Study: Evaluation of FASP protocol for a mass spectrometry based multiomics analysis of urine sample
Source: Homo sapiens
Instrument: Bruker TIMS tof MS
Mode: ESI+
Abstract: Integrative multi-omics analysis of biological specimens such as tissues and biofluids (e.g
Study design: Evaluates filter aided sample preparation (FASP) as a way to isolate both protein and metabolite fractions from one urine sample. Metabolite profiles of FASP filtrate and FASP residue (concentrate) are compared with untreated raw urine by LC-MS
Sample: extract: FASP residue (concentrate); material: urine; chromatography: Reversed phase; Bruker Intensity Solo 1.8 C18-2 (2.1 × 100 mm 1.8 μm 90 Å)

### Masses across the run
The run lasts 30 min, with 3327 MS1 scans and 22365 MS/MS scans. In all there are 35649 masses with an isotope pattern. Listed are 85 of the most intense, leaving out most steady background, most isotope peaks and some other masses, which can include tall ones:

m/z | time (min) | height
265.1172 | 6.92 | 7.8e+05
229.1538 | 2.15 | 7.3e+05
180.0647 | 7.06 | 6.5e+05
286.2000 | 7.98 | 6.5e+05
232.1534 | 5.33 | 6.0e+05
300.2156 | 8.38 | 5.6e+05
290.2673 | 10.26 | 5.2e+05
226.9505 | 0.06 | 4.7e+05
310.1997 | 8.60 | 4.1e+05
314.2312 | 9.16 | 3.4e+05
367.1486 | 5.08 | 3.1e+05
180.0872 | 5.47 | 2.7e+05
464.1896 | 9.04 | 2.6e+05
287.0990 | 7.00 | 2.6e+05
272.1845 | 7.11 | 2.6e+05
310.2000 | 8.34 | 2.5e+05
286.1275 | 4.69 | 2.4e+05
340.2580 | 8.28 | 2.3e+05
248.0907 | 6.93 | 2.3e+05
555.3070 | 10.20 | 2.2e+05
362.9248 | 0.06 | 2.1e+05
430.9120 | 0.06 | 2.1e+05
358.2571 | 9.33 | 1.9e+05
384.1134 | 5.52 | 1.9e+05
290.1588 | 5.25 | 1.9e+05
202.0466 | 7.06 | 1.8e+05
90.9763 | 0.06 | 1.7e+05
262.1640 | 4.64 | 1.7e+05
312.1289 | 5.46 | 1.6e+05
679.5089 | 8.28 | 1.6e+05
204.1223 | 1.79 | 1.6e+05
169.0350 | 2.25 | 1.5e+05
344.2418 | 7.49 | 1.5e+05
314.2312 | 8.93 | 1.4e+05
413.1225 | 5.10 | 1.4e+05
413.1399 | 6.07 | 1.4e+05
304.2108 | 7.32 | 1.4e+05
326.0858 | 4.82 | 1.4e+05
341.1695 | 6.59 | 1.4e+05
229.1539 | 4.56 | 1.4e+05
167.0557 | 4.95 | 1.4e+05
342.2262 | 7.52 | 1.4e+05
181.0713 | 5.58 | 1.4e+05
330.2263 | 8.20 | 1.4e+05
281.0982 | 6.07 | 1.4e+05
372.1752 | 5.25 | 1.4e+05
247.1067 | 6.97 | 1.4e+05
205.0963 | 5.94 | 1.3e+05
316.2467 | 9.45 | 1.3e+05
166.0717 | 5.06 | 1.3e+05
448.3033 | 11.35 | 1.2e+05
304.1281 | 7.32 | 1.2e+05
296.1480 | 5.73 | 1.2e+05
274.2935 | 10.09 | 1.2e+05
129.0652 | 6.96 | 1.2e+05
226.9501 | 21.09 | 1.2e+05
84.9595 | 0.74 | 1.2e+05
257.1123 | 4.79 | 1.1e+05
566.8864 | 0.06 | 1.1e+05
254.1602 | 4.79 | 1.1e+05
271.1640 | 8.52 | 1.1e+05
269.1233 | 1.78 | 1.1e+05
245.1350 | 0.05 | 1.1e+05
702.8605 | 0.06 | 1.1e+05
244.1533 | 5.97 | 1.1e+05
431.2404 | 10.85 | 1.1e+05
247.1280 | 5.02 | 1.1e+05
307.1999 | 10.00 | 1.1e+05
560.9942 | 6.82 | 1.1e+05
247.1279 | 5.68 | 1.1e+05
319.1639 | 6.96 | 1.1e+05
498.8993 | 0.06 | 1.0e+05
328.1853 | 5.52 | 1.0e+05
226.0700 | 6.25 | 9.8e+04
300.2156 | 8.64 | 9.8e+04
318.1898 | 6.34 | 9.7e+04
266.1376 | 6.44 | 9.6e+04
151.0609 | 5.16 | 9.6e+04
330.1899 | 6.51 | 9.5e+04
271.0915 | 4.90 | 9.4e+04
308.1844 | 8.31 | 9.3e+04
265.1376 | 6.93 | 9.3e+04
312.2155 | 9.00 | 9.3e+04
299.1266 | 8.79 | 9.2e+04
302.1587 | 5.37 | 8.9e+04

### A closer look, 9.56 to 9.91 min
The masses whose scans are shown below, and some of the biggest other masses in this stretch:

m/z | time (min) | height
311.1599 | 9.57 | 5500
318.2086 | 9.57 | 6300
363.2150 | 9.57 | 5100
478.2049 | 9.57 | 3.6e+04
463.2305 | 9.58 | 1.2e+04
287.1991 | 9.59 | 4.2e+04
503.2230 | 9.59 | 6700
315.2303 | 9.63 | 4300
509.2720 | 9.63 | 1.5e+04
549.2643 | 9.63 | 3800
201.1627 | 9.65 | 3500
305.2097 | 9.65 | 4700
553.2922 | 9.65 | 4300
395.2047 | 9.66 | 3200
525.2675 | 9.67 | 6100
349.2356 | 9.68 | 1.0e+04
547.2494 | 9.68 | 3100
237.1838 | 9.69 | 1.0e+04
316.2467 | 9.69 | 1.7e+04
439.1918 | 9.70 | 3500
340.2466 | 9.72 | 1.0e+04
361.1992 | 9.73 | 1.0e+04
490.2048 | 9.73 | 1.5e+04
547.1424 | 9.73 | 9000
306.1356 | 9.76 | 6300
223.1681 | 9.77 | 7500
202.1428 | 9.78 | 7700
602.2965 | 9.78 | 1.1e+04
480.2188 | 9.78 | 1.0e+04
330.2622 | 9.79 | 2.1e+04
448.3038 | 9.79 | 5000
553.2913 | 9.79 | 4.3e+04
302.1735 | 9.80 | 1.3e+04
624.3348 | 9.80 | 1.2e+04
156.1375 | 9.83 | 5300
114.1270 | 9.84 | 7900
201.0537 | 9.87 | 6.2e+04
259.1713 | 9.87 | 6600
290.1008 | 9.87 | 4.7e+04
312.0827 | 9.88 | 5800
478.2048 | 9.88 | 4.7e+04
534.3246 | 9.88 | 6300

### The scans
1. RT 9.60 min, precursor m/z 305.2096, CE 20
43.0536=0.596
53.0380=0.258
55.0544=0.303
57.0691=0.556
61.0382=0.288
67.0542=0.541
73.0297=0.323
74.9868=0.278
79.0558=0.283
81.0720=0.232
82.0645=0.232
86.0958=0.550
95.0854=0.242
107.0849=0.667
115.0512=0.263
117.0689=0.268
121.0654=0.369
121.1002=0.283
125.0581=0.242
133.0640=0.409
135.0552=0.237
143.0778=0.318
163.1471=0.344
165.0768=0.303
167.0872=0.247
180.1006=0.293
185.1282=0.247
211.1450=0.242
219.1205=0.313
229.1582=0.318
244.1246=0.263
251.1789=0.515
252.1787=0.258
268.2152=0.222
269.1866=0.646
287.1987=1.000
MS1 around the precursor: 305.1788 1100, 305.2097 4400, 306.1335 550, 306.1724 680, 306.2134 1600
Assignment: Neutral losses: H2O to 287.1987, 3 H2O to 251.1789. Low-mass fragments fit 163.1471 C12H19+, 121.1002 C9H13+, 117.0689 C9H9+, 107.0849 C8H11+, 95.0854 C7H11+, 86.0958 C5H12N+, 82.0645 C5H8N+, 67.0542 C5H7+, 57.0691 C4H9+, 55.0544 C4H7+, 53.0380 C4H5+, 43.0536 C3H7+. No confident formula. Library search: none.

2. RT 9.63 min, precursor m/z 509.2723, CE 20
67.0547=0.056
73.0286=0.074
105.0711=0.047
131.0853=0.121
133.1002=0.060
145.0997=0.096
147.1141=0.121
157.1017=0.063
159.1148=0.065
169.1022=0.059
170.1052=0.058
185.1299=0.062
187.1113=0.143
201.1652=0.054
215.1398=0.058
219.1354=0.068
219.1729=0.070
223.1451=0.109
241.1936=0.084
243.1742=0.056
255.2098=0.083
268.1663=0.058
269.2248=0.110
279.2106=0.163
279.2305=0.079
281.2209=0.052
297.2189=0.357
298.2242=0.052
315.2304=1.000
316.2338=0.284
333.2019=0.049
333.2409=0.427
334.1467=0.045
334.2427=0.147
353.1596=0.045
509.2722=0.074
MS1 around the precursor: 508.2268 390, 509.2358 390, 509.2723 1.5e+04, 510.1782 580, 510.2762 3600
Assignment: Ion formula probably C27H41O9+. (p = 0.56).
Peaks: 509.2722: C27H41O9+ precursor; 333.2409: C21H33O3+; 315.2304: C21H31O2+; 279.2305: C18H31O2+; 279.2106: C21H27+; 269.2248: C20H29+; 255.2098: C19H27+; 243.1742: C17H23O+; 241.1936: C18H25+; 219.1729: C15H23O+; 187.1113: C13H15O+; 145.0997: C11H13+; 133.1002: C10H13+; 131.0853: C10H11+; 73.0286: C3H5O2+; 67.0547: C5H7+

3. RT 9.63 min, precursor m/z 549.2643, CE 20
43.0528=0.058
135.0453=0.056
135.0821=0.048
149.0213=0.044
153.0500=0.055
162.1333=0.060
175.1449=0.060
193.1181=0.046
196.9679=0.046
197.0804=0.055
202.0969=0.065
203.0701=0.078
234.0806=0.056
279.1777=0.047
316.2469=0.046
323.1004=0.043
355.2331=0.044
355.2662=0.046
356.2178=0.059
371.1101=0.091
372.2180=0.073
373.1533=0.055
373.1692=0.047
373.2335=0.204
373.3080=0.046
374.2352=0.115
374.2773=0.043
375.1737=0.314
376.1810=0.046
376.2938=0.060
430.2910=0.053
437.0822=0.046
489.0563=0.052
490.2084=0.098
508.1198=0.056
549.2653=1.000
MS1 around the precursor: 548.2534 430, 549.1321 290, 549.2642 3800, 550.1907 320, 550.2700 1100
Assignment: Neutral losses: C6H8O6 to 373.2335. No confident formula. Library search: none.

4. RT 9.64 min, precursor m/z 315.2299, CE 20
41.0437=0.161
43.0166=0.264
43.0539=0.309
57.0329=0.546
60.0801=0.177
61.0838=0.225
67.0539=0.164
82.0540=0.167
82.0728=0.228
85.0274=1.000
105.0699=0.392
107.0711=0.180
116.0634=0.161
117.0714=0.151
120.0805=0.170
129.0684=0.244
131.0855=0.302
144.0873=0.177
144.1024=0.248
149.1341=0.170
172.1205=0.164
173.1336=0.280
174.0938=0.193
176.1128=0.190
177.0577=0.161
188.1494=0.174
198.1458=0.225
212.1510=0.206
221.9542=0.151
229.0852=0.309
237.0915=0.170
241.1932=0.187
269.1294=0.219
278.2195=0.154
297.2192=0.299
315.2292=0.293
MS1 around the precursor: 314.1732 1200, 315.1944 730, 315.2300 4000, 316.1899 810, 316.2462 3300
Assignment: Comes out with scan 2, whose fragments include this mass, so it may be a piece formed before the scan. Without that clue: Neutral losses: H2O to 297.2192. Low-mass fragments fit 131.0855 C10H11+, 105.0699 C8H9+, 67.0539 C5H7+, 60.0801 C3H10N+, 57.0329 C3H5O+, 43.0539 C3H7+. No confident formula. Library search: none.

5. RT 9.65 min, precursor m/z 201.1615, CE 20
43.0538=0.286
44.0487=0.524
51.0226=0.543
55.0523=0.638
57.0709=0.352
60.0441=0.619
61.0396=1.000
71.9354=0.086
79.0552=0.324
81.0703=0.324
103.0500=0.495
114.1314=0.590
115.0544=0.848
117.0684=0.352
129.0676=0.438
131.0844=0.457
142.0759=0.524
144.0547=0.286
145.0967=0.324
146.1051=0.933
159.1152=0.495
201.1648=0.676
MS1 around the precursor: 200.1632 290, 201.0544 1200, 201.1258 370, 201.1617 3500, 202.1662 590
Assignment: Neutral losses: C3H6 to 159.1152. Low-mass fragments fit 131.0844 C10H11+, 103.0500 C3H7N2O2+, 51.0226 C4H3+, 43.0538 C3H7+. No confident formula. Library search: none.

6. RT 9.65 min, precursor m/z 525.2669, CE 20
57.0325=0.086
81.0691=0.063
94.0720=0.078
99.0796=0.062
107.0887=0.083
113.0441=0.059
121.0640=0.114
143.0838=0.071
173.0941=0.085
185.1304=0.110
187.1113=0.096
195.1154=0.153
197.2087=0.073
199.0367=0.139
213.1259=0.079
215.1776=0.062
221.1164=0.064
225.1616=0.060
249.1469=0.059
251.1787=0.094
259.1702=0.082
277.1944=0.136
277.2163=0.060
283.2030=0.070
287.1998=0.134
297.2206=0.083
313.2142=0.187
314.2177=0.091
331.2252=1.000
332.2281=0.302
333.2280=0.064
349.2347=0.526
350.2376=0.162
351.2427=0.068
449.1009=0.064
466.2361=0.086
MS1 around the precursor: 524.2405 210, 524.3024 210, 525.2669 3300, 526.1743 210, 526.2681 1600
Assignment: Ion formula probably C27H41O10+. (p = 0.81).
Peaks: 349.2347: C21H33O4+; 331.2252: C21H31O3+; 313.2142: C21H29O2+; 297.2206: C21H29O+; 287.1998: C19H27O2+; 277.1944: C21H25+; 251.1787: C19H23+; 249.1469: C15H21O3+; 221.1164: C13H17O3+; 215.1776: C16H23+; 213.1259: C15H17O+; 195.1154: C15H15+; 187.1113: C13H15O+; 121.0640: C8H9O+; 99.0796: C6H11O+; 81.0691: C6H9+; 57.0325: C3H5O+

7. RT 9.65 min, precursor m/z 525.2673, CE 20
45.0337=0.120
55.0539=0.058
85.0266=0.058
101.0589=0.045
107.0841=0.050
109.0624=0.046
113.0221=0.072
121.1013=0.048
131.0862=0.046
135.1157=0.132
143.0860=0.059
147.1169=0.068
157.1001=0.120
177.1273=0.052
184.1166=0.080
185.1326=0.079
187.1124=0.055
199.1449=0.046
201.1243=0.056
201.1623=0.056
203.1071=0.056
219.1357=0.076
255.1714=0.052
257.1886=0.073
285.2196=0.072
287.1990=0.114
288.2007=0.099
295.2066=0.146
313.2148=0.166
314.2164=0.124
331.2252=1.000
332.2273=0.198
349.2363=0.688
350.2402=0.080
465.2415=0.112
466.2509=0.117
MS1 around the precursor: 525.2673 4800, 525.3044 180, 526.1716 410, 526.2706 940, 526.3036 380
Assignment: Ion formula probably C27H41O10+. (p = 0.80).
Peaks: 349.2363: C21H33O4+; 331.2252: C21H31O3+; 313.2148: C21H29O2+; 287.1990: C19H27O2+; 285.2196: C20H29O+; 257.1886: C18H25O+; 201.1623: C15H21+; 185.1326: C14H17+; 177.1273: C12H17O+; 157.1001: C12H13+; 147.1169: C11H15+; 143.0860: C11H11+; 135.1157: C10H15+; 121.1013: C9H13+; 113.0221: C5H5O3+; 101.0589: C5H9O2+; 55.0539: C4H7+; 45.0337: C2H5O+
Possible structures (probability): CC12CC(=O)C3C(CCC4CC(OC5OC(C(=O)O)C(O)C(O)C5O)CCC43C)C1CCC2C(=O)CO as [M+H]+ (15%); Cortolone-3-glucuronide, CC12CC(OC3OC(C(=O)O)C(O)C(O)C3O)CCC1CCC1C2C(=O)CC2(C)C1CCC2(O)C(O)CO as [M+H-H2O]+ (5%); something else (80%)

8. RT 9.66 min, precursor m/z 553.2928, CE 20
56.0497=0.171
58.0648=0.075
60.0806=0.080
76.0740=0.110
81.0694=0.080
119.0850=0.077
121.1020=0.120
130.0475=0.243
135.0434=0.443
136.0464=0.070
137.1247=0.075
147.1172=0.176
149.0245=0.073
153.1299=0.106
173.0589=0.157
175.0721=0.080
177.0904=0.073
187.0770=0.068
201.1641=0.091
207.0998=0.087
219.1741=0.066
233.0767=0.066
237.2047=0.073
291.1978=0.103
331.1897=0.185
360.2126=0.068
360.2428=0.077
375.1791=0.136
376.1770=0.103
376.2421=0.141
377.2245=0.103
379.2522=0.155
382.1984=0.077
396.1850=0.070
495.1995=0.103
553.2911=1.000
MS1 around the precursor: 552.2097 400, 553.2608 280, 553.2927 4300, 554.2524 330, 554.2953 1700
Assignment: Low-mass fragments fit 119.0850 C9H11+, 81.0694 C6H9+, 60.0806 C3H10N+, 58.0648 C3H8N+, 56.0497 C3H6N+. No confident formula. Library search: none.

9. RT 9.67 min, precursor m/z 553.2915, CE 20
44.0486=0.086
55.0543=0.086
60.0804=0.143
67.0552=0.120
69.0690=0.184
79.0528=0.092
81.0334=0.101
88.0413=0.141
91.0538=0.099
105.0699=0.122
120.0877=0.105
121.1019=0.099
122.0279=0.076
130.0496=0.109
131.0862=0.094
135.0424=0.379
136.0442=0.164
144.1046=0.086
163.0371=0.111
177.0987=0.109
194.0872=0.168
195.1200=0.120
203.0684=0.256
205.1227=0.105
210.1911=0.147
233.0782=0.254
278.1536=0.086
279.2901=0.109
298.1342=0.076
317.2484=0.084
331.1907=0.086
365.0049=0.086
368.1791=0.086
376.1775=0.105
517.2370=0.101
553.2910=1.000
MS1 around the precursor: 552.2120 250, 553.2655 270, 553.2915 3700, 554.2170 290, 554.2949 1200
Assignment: Low-mass fragments fit 130.0496 C5H8NO3+, 105.0699 C8H9+, 91.0538 C7H7+, 81.0334 C5H5O+, 69.0690 C5H9+, 60.0804 C3H10N+, 55.0543 C4H7+. No confident formula. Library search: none.

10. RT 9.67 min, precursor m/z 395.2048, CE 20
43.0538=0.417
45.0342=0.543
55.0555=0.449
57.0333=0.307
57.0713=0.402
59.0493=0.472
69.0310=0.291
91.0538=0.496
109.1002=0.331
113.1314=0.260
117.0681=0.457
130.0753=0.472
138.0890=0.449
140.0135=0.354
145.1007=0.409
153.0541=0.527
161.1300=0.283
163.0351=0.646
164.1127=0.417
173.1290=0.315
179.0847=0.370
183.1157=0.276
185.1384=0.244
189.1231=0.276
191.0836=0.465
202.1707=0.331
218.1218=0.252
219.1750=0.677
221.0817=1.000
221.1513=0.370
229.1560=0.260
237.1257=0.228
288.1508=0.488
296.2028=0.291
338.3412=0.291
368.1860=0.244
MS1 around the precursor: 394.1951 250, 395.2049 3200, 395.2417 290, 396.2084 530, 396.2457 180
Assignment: Low-mass fragments fit 153.0541 C8H9O3+, 145.1007 C11H13+, 113.1314 C8H17+, 109.1002 C8H13+, 91.0538 C7H7+, 59.0493 C3H7O+, 57.0333 C3H5O+, 43.0538 C3H7+. No confident formula. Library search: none.

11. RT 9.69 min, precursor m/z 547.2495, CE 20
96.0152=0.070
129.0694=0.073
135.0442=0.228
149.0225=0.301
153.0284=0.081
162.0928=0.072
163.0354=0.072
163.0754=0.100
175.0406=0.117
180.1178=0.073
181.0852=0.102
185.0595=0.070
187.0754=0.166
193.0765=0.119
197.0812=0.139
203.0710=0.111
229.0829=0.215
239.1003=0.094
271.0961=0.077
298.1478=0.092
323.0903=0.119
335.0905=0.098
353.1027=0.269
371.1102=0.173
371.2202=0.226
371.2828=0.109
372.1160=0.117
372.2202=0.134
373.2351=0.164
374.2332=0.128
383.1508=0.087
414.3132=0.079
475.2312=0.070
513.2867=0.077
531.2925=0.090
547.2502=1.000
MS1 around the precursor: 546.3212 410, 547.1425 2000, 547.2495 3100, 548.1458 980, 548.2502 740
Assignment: Ion formula probably C27H40NaO10+. Another ion of the same compound would help confirm this.

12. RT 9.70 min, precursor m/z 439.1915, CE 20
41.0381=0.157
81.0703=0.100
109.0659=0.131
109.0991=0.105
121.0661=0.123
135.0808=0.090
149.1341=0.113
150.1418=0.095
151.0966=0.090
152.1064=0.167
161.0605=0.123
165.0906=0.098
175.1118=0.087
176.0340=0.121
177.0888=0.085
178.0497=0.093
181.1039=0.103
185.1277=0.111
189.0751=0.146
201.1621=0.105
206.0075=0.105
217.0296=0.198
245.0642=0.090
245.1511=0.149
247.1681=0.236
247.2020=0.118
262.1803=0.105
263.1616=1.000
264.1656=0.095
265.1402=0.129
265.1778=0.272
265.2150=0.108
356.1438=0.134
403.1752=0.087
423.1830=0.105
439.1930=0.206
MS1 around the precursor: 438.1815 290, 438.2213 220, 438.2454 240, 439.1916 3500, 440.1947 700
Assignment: Ion formula probably C20H32NaO9+. This spectrum alone may not be enough to confirm it. (p = 0.79).
Peaks: 439.1930: C20H32NaO9+ precursor; 265.2150: C17H29O2+; 265.1778: C16H25O3+; 265.1402: C13H22NaO4+; 263.1616: C14H24NaO3+; 247.2020: C15H28NaO+; 247.1681: C16H23O2+; 245.1511: C14H22NaO2+; 245.0642: C10H13O7+; 201.1621: C15H21+; 189.0751: C8H13O5+; 177.0888: C9H14NaO2+; 175.1118: C12H15O+; 165.0906: C10H13O2+; 151.0966: C6H15O4+; 135.0808: C9H11O+; 81.0703: C6H9+; 41.0381: C3H5+

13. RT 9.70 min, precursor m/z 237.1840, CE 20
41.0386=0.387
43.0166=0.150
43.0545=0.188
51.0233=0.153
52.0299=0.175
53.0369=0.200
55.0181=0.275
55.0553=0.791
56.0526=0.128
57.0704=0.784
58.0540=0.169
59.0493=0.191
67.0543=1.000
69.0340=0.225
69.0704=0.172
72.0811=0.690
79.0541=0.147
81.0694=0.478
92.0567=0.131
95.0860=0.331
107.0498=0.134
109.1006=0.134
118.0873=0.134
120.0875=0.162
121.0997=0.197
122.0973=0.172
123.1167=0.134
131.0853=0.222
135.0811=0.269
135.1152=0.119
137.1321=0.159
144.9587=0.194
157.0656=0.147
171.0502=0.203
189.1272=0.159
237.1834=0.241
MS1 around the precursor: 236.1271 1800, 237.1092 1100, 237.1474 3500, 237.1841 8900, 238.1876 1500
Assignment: Composition C15H25O2+; not identified further. (p = 0.99).
Peaks: 237.1834: C15H25O2+ precursor; 189.1272: C13H17O+; 137.1321: C10H17+; 123.1167: C9H15+; 121.0997: C9H13+; 109.1006: C8H13+; 95.0860: C7H11+; 81.0694: C6H9+; 79.0541: C6H7+; 69.0704: C5H9+; 69.0340: C4H5O+; 67.0543: C5H7+; 59.0493: C3H7O+; 57.0704: C4H9+; 55.0181: C3H3O+; 51.0233: C4H3+; 43.0545: C3H7+; 41.0386: C3H5+

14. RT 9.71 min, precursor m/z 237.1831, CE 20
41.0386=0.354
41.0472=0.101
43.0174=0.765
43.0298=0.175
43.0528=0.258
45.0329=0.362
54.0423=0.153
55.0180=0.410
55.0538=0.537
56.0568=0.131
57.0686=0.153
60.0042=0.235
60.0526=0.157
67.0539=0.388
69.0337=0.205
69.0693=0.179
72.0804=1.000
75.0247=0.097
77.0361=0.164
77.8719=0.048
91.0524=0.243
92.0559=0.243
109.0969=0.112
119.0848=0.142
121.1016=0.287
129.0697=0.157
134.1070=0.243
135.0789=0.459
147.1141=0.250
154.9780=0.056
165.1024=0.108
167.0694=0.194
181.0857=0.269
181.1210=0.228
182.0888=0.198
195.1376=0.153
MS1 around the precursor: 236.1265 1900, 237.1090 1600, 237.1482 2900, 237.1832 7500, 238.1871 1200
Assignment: Composition C15H25O2+; not identified further. This scan alone may not settle the call. (p = 0.97).
Peaks: 195.1376: C12H19O2+; 181.1210: C11H17O2+; 135.0789: C9H11O+; 129.0697: C10H9+; 121.1016: C9H13+; 119.0848: C9H11+; 69.0693: C5H9+; 69.0337: C4H5O+; 67.0539: C5H7+; 55.0538: C4H7+; 55.0180: C3H3O+; 45.0329: C2H5O+; 43.0174: C2H3O+; 41.0386: C3H5+

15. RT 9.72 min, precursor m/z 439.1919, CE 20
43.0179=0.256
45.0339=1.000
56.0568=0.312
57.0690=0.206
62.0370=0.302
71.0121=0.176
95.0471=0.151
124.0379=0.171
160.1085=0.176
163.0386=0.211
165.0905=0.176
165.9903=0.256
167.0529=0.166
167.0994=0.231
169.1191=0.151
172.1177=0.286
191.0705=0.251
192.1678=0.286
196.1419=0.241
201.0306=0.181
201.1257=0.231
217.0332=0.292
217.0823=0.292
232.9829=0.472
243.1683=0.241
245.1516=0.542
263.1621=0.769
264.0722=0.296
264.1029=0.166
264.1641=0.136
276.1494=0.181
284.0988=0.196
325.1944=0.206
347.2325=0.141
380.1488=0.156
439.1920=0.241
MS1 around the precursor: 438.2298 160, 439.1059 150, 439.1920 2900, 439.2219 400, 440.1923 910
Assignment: Ion formula probably C20H32NaO9+.

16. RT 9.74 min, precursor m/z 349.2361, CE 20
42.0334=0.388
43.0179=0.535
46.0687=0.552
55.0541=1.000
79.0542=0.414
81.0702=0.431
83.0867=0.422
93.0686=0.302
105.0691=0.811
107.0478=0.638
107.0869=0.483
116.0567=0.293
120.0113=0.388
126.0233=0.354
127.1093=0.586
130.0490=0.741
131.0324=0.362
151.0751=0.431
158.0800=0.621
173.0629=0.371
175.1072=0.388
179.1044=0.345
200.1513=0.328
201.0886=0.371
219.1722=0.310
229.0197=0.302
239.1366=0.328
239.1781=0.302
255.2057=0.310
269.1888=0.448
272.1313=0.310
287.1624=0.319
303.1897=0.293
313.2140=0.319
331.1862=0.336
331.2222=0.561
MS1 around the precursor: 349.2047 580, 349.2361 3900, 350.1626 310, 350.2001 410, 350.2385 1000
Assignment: Elutes with scan 6, which has this ion among its fragments, so it may be a piece formed before the scan. Going by this scan only: Composition C21H33O4+; not identified further.

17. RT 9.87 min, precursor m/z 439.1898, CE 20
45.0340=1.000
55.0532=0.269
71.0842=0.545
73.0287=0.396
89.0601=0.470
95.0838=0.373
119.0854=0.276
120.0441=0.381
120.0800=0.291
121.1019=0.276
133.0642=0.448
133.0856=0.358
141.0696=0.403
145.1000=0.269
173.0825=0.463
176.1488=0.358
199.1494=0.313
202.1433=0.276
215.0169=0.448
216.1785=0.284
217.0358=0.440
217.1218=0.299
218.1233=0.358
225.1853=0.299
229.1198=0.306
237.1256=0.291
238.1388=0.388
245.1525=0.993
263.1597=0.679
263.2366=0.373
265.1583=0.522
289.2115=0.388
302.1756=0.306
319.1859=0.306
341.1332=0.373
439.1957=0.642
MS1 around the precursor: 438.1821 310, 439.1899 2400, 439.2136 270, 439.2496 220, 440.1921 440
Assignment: Neutral losses: C6H8O6 to 263.1597. Low-mass fragments fit 145.1000 C11H13+, 141.0696 C11H9+, 133.0856 C6H13O3+, 120.0800 C8H10N+, 119.0854 C9H11+, 73.0287 C3H5O2+. No confident formula. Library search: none.

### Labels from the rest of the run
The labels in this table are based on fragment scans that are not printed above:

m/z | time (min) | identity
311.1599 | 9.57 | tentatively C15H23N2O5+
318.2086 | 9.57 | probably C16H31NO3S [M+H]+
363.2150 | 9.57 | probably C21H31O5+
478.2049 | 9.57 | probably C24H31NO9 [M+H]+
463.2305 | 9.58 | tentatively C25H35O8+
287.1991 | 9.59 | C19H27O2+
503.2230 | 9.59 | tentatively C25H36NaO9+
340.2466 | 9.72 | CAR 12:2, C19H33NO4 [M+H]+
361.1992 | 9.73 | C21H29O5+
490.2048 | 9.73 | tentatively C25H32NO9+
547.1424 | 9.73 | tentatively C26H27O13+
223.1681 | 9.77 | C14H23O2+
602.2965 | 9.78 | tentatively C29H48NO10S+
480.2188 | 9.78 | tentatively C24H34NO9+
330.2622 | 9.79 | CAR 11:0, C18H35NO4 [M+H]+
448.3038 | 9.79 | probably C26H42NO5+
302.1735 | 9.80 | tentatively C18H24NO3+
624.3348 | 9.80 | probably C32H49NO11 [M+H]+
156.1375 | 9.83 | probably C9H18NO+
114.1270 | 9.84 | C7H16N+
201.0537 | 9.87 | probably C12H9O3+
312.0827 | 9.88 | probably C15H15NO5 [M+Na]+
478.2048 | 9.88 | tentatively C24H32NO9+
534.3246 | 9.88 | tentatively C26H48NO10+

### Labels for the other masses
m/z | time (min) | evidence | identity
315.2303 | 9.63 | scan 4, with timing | probably an in-source fragment of the molecule that gives 509.2720 (tentatively C27H41O9+)
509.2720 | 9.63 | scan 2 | tentatively C27H41O9+
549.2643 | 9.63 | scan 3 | unlabelled
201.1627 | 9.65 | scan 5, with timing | probably an in-source fragment of the molecule that gives 439.1918 (tentatively C20H32NaO9+)
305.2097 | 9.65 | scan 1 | unlabelled
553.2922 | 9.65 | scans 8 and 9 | unlabelled
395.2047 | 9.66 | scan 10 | unlabelled
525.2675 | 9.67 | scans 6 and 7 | tentatively C27H41O10+
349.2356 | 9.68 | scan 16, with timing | C21H33O4+, probably an in-source fragment of the molecule that gives 525.2675 (tentatively C27H41O10+)
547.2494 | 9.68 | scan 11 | tentatively C27H40NaO10+
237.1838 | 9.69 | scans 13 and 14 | C15H25O2+
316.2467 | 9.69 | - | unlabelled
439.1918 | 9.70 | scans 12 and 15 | tentatively C20H32NaO9+
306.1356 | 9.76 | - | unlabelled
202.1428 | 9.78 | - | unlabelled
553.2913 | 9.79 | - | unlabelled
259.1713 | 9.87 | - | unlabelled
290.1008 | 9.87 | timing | probably [M+H]+ of the molecule that gives 312.0827 (C15H15NO5)

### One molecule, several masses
- At 9.88 min, 2 masses probably come from one molecule, C15H15NO5: 312.0827 [M+Na]+ and 290.1008 [M+H]+.